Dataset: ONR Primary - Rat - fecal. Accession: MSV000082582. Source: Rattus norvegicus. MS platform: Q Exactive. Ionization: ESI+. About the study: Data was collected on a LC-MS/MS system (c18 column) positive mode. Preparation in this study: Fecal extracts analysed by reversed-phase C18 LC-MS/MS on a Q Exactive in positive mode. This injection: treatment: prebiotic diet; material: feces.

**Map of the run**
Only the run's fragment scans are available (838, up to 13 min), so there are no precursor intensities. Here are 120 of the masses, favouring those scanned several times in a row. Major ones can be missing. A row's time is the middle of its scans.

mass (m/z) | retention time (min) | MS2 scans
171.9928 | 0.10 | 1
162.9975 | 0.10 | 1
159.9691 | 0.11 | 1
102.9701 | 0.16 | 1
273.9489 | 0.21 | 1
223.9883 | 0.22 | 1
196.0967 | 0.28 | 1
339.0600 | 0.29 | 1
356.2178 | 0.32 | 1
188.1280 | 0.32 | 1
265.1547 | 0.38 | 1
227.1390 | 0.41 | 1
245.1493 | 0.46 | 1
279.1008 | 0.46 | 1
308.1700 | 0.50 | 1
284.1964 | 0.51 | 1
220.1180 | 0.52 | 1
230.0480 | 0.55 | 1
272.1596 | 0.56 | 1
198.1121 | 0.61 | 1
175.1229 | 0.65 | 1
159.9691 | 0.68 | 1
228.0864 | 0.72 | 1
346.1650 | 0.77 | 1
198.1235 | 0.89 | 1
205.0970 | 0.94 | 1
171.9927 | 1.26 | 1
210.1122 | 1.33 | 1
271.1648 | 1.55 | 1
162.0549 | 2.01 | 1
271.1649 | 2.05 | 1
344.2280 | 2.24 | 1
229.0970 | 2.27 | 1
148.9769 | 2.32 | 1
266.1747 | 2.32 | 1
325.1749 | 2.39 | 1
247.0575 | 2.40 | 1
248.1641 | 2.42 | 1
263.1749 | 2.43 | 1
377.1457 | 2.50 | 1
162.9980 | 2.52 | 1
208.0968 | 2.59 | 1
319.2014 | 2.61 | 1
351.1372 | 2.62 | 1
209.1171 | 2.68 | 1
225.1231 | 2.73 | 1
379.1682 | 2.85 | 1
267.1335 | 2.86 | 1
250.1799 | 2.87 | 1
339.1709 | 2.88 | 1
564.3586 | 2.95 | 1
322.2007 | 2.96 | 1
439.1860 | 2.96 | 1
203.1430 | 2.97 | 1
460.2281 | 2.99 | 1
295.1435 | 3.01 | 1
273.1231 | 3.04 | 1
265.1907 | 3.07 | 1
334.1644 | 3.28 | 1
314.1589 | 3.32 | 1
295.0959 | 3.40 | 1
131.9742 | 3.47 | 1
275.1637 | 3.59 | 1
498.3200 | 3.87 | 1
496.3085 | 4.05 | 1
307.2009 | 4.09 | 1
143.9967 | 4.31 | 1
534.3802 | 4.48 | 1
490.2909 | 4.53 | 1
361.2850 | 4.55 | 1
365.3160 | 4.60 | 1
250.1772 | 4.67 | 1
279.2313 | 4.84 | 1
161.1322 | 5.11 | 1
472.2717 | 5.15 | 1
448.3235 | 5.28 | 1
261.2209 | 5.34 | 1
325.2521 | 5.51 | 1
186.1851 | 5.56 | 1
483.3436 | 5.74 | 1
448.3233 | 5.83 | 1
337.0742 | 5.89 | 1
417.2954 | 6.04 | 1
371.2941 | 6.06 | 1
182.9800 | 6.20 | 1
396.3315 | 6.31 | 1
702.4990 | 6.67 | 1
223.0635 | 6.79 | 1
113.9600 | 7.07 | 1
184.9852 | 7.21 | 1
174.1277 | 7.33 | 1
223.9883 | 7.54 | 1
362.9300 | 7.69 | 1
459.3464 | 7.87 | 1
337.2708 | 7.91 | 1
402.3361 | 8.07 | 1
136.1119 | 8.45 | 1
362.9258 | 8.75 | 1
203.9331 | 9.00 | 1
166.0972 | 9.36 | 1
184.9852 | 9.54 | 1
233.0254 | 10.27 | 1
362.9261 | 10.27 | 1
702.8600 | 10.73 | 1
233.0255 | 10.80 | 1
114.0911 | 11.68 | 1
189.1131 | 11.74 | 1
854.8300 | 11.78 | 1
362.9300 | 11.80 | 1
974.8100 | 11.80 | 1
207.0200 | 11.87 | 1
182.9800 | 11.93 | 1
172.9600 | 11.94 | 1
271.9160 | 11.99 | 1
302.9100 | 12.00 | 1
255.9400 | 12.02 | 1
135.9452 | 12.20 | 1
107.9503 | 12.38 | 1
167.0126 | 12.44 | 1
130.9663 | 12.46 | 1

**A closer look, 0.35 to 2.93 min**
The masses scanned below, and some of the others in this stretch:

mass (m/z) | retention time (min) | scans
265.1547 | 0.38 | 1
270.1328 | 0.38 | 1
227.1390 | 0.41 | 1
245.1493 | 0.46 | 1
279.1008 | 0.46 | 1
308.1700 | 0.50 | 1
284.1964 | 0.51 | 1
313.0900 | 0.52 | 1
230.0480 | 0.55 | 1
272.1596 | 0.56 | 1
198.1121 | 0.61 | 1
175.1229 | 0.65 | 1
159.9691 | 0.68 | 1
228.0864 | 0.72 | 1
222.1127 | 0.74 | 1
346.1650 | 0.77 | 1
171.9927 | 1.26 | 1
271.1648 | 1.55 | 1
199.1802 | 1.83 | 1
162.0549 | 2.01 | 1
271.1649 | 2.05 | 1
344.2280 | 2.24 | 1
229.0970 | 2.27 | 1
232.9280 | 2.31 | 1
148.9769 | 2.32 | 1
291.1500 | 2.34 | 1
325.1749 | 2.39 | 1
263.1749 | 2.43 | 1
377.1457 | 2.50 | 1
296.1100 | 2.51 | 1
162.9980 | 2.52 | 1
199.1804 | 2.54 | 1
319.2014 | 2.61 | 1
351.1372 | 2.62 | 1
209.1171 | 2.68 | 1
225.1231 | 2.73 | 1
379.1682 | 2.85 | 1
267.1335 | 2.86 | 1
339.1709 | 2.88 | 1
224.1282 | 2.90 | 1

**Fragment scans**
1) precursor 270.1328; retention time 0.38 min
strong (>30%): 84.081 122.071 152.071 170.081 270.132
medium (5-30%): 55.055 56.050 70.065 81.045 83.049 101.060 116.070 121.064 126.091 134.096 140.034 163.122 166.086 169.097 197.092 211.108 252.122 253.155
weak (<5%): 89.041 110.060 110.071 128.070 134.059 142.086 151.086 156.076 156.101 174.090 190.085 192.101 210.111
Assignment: Losses from the precursor: H2O to 252.122. By mass alone: 163.122 C10H15N2+, 152.071 C8H10NO2+, 142.086 C7H12NO2+, 122.071 C6H8N3+, 110.071 C5H8N3+, 101.060 C5H9O2+, 84.081 C5H10N+, 81.045 C4H5N2+, 70.065 C4H8N+, 56.050 C3H6N+, 55.055 C4H7+.

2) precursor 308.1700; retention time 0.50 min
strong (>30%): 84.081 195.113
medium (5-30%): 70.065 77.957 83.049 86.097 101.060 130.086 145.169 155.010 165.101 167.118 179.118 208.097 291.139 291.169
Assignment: By mass alone: 167.118 C9H15N2O+, 130.086 C6H12NO2+, 101.060 C5H9O2+, 86.097 C5H12N+, 84.081 C5H10N+, 83.049 C5H7O+, 70.065 C4H8N+.

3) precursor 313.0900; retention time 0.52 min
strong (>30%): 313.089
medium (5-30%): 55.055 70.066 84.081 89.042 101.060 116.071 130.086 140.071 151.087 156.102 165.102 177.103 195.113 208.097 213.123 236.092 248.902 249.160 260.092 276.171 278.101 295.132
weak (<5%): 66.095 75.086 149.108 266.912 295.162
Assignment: By mass alone: 151.087 C8H11N2O+, 149.108 C9H13N2+, 140.071 C7H10NO2+, 130.086 C6H12NO2+, 116.071 C5H10NO2+, 101.060 C5H9O2+, 84.081 C5H10N+, 70.066 C4H8N+, 55.055 C4H7+.

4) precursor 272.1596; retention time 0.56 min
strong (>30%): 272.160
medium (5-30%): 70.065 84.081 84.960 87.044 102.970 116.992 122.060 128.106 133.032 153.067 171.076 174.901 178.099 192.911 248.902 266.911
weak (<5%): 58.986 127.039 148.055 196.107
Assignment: By mass alone: 171.076 C7H11N2O3+, 127.039 C6H7O3+, 122.060 C7H8NO+, 87.044 C4H7O2+, 84.081 C5H10N+, 70.065 C4H8N+.

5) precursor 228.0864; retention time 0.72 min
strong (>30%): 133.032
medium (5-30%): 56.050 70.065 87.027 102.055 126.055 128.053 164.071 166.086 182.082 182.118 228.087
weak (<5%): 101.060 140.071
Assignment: Tentative composition C10H14NO5+. This ion alone may not settle the call.

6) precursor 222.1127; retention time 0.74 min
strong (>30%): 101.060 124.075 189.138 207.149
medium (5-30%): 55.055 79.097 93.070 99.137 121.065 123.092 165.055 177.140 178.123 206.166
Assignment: The ion is C12H16NO3+. This scan alone may not settle the call. Some main peaks are unassigned, so the spectrum may be mixed.

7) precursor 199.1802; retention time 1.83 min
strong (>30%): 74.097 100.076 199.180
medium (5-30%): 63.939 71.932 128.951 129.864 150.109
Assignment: Likely formula C11H22N2O ([M+H]+, ion C11H23N2O+).
Annotated peaks: 74.097: C4H12N+; 100.076: C5H10NO+ loss of C6H13N; 199.180: C11H23N2O+ precursor
Candidates for C11H22N2O [M+H]+, with the chance of each: 3-cyclohexyl-1,1-diethylurea, CCN(CC)C(=O)NC1CCCCC1 18%; none of these 82%

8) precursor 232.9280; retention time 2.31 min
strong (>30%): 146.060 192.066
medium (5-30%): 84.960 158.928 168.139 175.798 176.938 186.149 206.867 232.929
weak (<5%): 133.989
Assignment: Losses from the precursor: C2H2O3 to 158.928.

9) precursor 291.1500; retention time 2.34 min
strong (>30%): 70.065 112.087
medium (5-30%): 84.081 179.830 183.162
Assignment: By mass alone: 112.087 C5H10N3+, 84.081 C5H10N+, 70.065 C4H8N+.

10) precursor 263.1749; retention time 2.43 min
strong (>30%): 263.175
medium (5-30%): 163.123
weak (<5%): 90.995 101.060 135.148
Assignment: Tentative composition C15H23N2O2+.
Annotated peaks: 101.060: C5H9O2+; 163.123: C10H15N2+; 263.175: C15H23N2O2+ precursor

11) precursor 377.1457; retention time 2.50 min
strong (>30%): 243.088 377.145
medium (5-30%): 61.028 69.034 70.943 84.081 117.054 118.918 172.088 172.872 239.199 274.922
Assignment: [M+H]+ of C17H20N4O6; best candidate, uncertain: Riboflavin, Cc1cc2nc3c(=O)[nH]c(=O)nc-3n(CC(O)C(O)C(O)CO)c2cc1C.
Annotated peaks: 61.028: C2H5O2+; 69.034: C4H5O+; 84.081: C5H10N+; 117.054: C5H9O3+; 243.088: C12H11N4O2+; 377.145: C17H21N4O6+ precursor
Candidates for C17H20N4O6 [M+H]+, with the chance of each: Riboflavin, Cc1cc2nc3c(=O)[nH]c(=O)nc-3n(CC(O)C(O)C(O)CO)c2cc1C 64%; Cc1ccc2c(nc3c(=O)[nH]c(=O)nc-3n2CC(O)C(O)C(O)CO)c1C 7%; Cc1ccc2nc3c(=O)[nH]c(=O)nc-3n(CC(O)C(O)C(O)CO)c2c1C 5%; none of these 24%

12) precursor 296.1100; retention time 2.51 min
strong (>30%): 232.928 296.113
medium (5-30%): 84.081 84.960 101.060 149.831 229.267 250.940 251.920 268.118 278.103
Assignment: By mass alone: 101.060 C5H9O2+, 84.081 C5H10N+.

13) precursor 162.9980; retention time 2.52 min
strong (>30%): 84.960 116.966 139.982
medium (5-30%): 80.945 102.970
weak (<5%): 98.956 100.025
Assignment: Likely inorganic or metal-containing ion.

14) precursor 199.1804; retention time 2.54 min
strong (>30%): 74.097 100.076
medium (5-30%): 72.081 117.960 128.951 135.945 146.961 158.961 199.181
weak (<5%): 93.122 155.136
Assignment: Likely formula C11H22N2O ([M+H]+, ion C11H23N2O+).
Annotated peaks: 72.081: C4H10N+; 74.097: C4H12N+; 100.076: C5H10NO+ loss of C6H13N; 199.181: C11H23N2O+ precursor
Candidates for C11H22N2O [M+H]+, with the chance of each: 3-cyclohexyl-1,1-diethylurea, CCN(CC)C(=O)NC1CCCCC1 18%; none of these 82%

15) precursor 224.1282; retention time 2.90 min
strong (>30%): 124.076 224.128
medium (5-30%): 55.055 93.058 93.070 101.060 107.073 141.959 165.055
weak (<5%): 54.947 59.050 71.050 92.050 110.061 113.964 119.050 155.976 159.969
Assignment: Tentative composition C12H18NO3+.
Annotated peaks: 55.055: C4H7+; 59.050: C3H7O+; 71.050: C4H7O+; 92.050: C6H6N+; 93.058: C6H7N+•; 93.070: C7H9+; 101.060: C5H9O2+; 110.061: C6H8NO+; 119.050: C8H7O+; 124.076: C7H10NO+; 165.055: C9H9O3+ loss of C3H9N; 224.128: C12H18NO3+ precursor

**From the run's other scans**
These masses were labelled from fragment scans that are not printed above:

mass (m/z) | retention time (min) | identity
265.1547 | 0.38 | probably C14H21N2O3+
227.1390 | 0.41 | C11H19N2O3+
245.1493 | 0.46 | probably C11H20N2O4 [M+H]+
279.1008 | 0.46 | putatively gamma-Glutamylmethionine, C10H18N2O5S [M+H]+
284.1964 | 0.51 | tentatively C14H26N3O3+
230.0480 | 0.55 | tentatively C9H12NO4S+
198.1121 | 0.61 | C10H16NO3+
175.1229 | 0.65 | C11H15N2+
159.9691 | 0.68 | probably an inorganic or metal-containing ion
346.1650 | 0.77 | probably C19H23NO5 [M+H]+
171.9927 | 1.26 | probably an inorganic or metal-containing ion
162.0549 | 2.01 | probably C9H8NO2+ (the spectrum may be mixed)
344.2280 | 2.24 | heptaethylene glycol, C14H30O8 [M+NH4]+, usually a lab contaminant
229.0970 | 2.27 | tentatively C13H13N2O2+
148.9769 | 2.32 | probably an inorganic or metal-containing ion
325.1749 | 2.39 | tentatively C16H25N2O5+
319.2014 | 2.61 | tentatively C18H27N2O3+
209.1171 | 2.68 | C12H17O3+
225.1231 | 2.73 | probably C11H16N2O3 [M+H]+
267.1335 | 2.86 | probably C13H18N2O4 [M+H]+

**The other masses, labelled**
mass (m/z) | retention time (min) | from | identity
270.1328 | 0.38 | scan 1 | unlabelled
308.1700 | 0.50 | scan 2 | unlabelled
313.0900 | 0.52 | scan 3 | unlabelled
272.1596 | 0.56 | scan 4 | unlabelled
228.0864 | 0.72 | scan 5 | tentatively C10H14NO5+
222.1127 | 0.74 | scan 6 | probably C12H16NO3+ (the spectrum may be mixed)
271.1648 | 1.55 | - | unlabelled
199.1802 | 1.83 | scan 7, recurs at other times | probably C11H22N2O [M+H]+ (perhaps background, or a peak's tail)
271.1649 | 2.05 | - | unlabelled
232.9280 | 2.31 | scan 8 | unlabelled
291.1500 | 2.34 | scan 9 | unlabelled
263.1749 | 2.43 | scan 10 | tentatively C15H23N2O2+
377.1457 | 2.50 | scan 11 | tentatively Riboflavin, C17H20N4O6 [M+H]+
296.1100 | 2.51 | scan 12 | unlabelled
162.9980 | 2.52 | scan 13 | probably an inorganic or metal-containing ion
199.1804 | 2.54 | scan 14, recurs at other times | probably C11H22N2O [M+H]+ (perhaps background, or a peak's tail)
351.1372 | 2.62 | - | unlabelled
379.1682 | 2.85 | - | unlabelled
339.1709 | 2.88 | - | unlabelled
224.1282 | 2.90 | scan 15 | tentatively C12H18NO3+